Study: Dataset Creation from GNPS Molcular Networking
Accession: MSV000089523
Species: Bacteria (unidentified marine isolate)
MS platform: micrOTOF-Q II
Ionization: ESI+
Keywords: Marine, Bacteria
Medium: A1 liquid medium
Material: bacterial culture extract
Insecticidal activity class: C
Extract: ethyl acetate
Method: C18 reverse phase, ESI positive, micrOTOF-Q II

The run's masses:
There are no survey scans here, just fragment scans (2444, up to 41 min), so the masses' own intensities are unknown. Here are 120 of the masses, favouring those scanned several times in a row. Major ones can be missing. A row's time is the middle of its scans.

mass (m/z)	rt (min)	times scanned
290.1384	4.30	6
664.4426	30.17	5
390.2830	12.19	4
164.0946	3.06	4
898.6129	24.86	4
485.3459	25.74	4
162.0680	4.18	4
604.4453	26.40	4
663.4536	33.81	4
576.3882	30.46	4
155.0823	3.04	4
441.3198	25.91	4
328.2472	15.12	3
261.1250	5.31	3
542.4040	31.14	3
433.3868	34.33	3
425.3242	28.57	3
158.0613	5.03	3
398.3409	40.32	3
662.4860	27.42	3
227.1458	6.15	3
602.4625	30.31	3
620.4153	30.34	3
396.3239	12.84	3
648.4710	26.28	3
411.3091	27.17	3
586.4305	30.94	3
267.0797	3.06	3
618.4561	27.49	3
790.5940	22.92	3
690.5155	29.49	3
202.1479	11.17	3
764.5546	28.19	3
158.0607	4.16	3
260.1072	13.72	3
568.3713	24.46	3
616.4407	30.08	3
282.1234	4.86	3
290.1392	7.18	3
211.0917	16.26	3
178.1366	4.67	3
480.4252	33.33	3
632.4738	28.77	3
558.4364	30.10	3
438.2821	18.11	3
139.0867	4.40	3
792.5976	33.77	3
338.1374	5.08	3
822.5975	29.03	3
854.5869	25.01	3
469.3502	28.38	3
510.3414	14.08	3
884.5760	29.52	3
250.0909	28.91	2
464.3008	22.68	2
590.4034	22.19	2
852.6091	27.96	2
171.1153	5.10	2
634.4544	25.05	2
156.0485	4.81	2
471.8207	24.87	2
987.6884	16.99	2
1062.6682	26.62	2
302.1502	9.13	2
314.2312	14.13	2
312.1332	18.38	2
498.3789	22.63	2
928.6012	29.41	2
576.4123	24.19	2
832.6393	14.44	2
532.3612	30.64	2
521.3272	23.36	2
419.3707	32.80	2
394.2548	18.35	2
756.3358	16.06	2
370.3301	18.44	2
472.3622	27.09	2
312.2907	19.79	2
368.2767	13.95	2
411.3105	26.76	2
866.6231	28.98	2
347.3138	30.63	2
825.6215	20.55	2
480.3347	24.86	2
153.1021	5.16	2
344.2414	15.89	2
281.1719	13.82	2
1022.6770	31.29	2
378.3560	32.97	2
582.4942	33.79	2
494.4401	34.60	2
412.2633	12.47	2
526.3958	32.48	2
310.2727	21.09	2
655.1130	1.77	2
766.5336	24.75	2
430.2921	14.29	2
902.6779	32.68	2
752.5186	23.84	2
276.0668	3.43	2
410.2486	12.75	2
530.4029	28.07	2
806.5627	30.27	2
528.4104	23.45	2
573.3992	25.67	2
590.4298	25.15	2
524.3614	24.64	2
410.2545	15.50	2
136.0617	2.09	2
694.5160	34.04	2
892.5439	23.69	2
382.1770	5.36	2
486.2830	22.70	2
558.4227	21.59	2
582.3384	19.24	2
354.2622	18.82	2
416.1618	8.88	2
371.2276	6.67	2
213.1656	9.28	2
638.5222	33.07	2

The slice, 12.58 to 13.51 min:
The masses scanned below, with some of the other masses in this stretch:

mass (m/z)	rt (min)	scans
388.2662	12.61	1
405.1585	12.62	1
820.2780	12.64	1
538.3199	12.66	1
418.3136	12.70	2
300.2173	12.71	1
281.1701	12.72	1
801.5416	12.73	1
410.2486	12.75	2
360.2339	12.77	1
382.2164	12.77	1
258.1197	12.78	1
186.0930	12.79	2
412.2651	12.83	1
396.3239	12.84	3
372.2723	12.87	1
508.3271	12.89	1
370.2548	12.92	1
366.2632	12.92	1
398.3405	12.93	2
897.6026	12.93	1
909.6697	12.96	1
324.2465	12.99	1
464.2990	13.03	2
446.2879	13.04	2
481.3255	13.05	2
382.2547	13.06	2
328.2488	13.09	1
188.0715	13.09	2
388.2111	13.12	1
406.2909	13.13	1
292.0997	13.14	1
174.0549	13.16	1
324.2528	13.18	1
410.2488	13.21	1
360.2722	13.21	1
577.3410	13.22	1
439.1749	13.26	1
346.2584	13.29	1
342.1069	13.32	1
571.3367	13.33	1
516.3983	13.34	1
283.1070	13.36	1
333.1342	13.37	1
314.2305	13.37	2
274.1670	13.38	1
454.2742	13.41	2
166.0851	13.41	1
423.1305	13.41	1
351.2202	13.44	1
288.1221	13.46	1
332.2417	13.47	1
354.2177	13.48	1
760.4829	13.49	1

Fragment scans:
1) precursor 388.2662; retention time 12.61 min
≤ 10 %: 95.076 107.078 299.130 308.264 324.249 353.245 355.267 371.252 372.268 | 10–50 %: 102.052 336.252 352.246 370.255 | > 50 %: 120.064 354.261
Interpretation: Precursor loses H2O to 370.255. Low-mass fragments fit 120.064 C4H10NO3+. Formula: undetermined. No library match.

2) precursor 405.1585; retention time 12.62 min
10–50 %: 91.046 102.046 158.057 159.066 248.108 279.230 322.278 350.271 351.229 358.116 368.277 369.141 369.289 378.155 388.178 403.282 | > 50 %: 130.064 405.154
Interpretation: Formula: undetermined. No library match.

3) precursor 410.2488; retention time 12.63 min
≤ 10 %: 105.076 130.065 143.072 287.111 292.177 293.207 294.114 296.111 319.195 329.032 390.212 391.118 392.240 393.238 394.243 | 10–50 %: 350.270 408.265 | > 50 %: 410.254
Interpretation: Precursor loses H2O to 392.240. Formula: undetermined. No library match.

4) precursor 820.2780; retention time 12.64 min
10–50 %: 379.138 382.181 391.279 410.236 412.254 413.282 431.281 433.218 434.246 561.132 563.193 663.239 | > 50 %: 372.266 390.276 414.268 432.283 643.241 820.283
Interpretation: Formula: undetermined. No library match.

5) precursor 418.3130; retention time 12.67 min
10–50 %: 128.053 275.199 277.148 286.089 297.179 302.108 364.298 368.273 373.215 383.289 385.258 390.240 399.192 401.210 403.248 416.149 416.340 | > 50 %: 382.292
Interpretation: Best ion formula, uncertain: C27H41NNaO+. Another ion of the same compound would help confirm this. Some main peaks are unassigned, so the spectrum may be mixed.

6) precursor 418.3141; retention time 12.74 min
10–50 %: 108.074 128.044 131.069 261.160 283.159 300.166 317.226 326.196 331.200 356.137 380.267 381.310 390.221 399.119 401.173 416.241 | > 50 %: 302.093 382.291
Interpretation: Precursor loses 2 H2O to 382.291. Formula: undetermined. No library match.

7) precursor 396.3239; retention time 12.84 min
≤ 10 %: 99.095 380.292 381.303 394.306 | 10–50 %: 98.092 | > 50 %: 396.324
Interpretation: Likely formula C27H41NO ([M+H]+, ion C27H42NO+).

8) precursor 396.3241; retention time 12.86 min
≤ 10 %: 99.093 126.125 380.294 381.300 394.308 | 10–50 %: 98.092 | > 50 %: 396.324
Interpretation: Likely formula C27H41NO ([M+H]+, ion C27H42NO+).

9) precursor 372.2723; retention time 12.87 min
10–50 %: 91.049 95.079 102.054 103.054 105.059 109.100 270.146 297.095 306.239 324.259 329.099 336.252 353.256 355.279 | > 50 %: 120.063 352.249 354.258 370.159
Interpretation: Precursor loses H2O to 354.258, 2 H2O to 336.252. Formula candidates: C20H38NO5+, score 0.82. If right, neutral C20H37NO5, [M+H]+. Assuming C20H38NO5+: fragments: 354.258 C20H36NO4+, 336.252 C20H34NO3+, 120.063 C4H10NO3+, 109.100 C8H13+, 103.054 C8H7+, 102.054 C4H8NO2+. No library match.

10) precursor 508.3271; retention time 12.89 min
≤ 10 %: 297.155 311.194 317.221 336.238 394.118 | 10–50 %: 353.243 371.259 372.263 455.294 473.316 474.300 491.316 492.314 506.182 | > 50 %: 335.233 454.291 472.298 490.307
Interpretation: Best ion formula, uncertain: C28H46NO7+.

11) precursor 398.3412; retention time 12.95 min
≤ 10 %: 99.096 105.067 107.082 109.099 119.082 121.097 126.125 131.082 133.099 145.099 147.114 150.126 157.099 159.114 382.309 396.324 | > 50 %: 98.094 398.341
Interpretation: Composition C27H44NO+; not identified further.

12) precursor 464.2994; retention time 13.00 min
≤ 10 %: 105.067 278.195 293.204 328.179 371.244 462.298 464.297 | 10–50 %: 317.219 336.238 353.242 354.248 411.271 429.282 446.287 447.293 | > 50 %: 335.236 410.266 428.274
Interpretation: Likely formula C26H41NO6 ([M+H]+, ion C26H42NO6+). Confidence 0.90. Class: Steroids and steroid derivatives.
Candidates for C26H41NO6 [M+H]+, with the chance of each: 7-oxo-glycodeoxycholate, CC(CCC(=O)NCC(=O)O)C1CCC2C3C(=O)CC4CC(O)CCC4(C)C3CC(O)C12C: 0.17; not listed: 0.83
Peak formulas, by exact mass: m/z 278.195 C13H28NO5+; m/z 335.236 C24H31O+; m/z 410.266 C26H36NO3+; m/z 428.274 C26H38NO4+; m/z 446.287 C26H40NO5+; m/z 464.297 C26H42NO6+ precursor

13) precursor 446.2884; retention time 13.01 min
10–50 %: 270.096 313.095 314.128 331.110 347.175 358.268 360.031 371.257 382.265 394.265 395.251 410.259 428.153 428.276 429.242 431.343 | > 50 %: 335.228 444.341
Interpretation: Best ion formula, uncertain: C26H40NO5+. Another ion of the same compound would help confirm this. Some main peaks are unassigned, so the spectrum may be mixed.

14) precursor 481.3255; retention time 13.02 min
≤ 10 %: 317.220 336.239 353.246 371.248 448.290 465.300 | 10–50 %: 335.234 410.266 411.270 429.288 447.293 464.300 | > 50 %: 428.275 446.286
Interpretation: Elutes with scan 12, and together they fit one molecule, C26H41NO6, as [M+H]+ there and [M+NH4]+ here. The ion is then C26H45N2O6+.
Candidates for C26H41NO6 [M+NH4]+, with the chance of each: 7-oxo-glycodeoxycholate, CC(CCC(=O)NCC(=O)O)C1CCC2C3C(=O)CC4CC(O)CCC4(C)C3CC(O)C12C: 0.19; not listed: 0.81
Peak formulas, by exact mass: m/z 317.220 C19H29N2O2+; m/z 353.246 C24H33O2+; m/z 371.248 C19H35N2O5+; m/z 410.266 C26H36NO3+; m/z 428.275 C26H38NO4+; m/z 446.286 C26H40NO5+; m/z 464.300 C26H42NO6+

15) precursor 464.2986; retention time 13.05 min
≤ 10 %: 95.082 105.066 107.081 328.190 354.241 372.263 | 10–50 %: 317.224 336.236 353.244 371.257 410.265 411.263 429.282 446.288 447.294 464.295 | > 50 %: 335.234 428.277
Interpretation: Likely formula C26H41NO6 ([M+H]+, ion C26H42NO6+). Confidence 0.92. Class: Steroids and steroid derivatives.
Candidates for C26H41NO6 [M+H]+, with the chance of each: 7-oxo-glycodeoxycholate, CC(CCC(=O)NCC(=O)O)C1CCC2C3C(=O)CC4CC(O)CCC4(C)C3CC(O)C12C: 0.18; not listed: 0.82
Peak formulas, by exact mass: m/z 317.224 C24H29+; m/z 335.234 C24H31O+; m/z 353.244 C24H33O2+; m/z 354.241 C23H32NO2+; m/z 371.257 C24H35O3+; m/z 410.265 C26H36NO3+; m/z 428.277 C26H38NO4+; m/z 446.288 C26H40NO5+; m/z 464.295 C26H42NO6+ precursor

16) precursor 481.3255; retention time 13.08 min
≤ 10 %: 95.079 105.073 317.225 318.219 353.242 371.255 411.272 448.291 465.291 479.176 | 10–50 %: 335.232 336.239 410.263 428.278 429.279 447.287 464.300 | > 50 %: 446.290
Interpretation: Appears at about the same time as scan 12, and the two masses fit one molecule, C26H41NO6, as [M+H]+ there and [M+NH4]+ here. That would make the ion C26H45N2O6+.
Candidates for C26H41NO6 [M+NH4]+, with the chance of each: 7-oxo-glycodeoxycholate, CC(CCC(=O)NCC(=O)O)C1CCC2C3C(=O)CC4CC(O)CCC4(C)C3CC(O)C12C: 0.19; not listed: 0.81
Peak formulas, by exact mass: m/z 317.225 C24H29+; m/z 411.272 C23H39O6+; m/z 428.278 C26H38NO4+; m/z 446.290 C26H40NO5+; m/z 447.287 C25H39N2O5+; m/z 464.300 C26H42NO6+; m/z 465.291 C25H41N2O6+

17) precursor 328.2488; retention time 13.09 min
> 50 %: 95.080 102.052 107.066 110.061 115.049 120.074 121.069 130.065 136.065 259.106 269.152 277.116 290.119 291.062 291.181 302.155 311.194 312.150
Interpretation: Best ion formula, uncertain: C18H34NO4+. Some main peaks are unassigned, so the spectrum may be mixed.

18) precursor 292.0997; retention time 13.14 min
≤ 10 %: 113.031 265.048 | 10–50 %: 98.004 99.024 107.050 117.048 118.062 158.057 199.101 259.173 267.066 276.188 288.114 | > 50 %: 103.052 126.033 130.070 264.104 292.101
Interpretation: Precursor loses CO to 264.104. Formula candidates: C15H18NO3S+, score 0.57. If right, neutral C15H17NO3S, [M+H]+. Assuming C15H18NO3S+: assigned product ions: 264.104 C14H18NO2S+, 130.070 C6H12NS+, 107.050 C7H7O+, 103.052 C8H7+, 98.004 C4H4NS+. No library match.

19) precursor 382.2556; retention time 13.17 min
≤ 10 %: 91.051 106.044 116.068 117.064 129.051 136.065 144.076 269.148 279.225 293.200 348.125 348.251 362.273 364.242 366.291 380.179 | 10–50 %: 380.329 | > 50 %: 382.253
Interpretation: Precursor loses H2O to 364.242. Low-mass fragments fit 116.068 C5H10NO2+. Formula: undetermined. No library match.

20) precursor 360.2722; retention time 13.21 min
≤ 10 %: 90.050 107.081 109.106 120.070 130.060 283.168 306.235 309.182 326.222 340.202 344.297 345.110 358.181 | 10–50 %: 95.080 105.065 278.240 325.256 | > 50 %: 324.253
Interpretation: Best ion formula, uncertain: C19H38NO5+. Confidence 0.60.
Peak formulas, by exact mass: m/z 324.253 C19H34NO3+

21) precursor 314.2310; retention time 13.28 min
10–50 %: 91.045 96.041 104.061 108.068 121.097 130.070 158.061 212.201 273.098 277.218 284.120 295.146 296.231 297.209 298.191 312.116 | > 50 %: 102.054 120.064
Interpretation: Low-mass fragments fit 120.064 C4H10NO3+, 102.054 C4H8NO2+. Formula: undetermined. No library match.

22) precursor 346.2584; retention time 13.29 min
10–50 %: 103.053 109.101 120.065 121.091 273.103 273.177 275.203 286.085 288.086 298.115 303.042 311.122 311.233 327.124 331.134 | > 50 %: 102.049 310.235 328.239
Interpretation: Precursor loses 2 H2O to 310.235. Low-mass fragments fit 109.101 C8H13+. Formula: undetermined. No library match.

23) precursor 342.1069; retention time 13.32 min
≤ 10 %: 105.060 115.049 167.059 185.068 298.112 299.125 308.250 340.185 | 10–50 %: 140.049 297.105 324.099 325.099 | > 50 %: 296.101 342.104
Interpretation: Precursor loses CH2O2 to 296.101. Formula candidates: C15H18F2N3O2S+, score 0.57. If right, neutral C15H17F2N3O2S, [M+H]+. Assuming C15H18F2N3O2S+: fragments: 324.099 C15H16F2N3OS+, 296.101 C14H16F2N3S+, 185.068 C11H9N2O+. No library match.

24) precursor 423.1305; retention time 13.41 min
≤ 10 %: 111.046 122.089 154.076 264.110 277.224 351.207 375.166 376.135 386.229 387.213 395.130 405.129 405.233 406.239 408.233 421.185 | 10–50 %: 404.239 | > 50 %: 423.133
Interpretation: Precursor loses CO to 395.130. Formula: undetermined. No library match.

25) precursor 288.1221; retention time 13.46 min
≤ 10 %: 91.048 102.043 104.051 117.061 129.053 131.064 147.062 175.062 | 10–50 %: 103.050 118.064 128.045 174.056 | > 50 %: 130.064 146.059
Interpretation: Best ion formula, uncertain: C16H18NO4+. Confidence 0.74.
Peak formulas, by exact mass: m/z 118.064 C8H8N+; m/z 129.053 C6H9O3+; m/z 130.064 C9H8N+; m/z 146.059 C9H8NO+; m/z 174.056 C10H8NO2+

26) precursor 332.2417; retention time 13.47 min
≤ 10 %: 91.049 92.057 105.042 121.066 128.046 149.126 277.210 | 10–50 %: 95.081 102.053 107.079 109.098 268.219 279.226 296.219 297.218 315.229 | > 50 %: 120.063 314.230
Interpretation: Best ion formula, uncertain: C17H34NO5+. Some main peaks are unassigned, so the spectrum may be mixed.

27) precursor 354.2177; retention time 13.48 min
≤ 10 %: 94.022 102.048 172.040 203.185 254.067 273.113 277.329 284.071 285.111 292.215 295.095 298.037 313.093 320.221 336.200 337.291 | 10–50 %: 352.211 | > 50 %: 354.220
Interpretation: Formula: undetermined. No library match.

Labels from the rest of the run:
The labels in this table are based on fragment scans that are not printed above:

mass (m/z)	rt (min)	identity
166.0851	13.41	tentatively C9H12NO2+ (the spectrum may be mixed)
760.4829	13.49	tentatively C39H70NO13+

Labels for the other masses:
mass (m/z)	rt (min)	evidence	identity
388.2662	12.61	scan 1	unknown
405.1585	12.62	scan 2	unknown
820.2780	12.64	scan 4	unknown
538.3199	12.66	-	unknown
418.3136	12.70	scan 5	tentatively C27H41NNaO+ (the spectrum may be mixed)
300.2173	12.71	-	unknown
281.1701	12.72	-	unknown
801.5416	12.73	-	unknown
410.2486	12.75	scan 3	unknown
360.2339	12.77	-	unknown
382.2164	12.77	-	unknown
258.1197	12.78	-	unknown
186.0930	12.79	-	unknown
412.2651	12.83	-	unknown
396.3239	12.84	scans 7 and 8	probably C27H41NO [M+H]+
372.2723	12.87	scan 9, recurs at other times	unknown (perhaps background, or a peak's tail)
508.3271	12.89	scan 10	tentatively C28H46NO7+
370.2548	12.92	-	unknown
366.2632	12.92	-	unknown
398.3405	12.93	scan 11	probably C27H44NO+
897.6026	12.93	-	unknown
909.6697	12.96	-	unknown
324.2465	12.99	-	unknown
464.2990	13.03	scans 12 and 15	probably C26H41NO6 [M+H]+
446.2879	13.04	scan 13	tentatively C26H40NO5+ (the spectrum may be mixed)
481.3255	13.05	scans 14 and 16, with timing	probably [M+NH4]+ of the molecule that gives 464.2990 (C26H41NO6)
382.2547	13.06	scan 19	unknown
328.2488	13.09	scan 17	tentatively C18H34NO4+ (the spectrum may be mixed)
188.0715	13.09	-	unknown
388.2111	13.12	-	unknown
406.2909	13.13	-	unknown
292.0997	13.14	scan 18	unknown
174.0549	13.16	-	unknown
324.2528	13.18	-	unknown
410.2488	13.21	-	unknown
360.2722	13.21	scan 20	tentatively C19H38NO5+
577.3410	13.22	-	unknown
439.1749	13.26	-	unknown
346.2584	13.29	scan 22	unknown
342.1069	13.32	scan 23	unknown
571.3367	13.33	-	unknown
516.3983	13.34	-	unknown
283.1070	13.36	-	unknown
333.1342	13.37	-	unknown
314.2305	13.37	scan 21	unknown
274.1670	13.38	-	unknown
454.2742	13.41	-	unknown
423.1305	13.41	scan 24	unknown
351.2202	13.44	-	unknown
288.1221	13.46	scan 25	tentatively C16H18NO4+
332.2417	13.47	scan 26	tentatively C17H34NO5+ (the spectrum may be mixed)
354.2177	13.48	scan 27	unknown

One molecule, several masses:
- At 13.03 min, 2 masses probably come from one molecule, C26H41NO6: 464.2990 [M+H]+ and 481.3255 [M+NH4]+.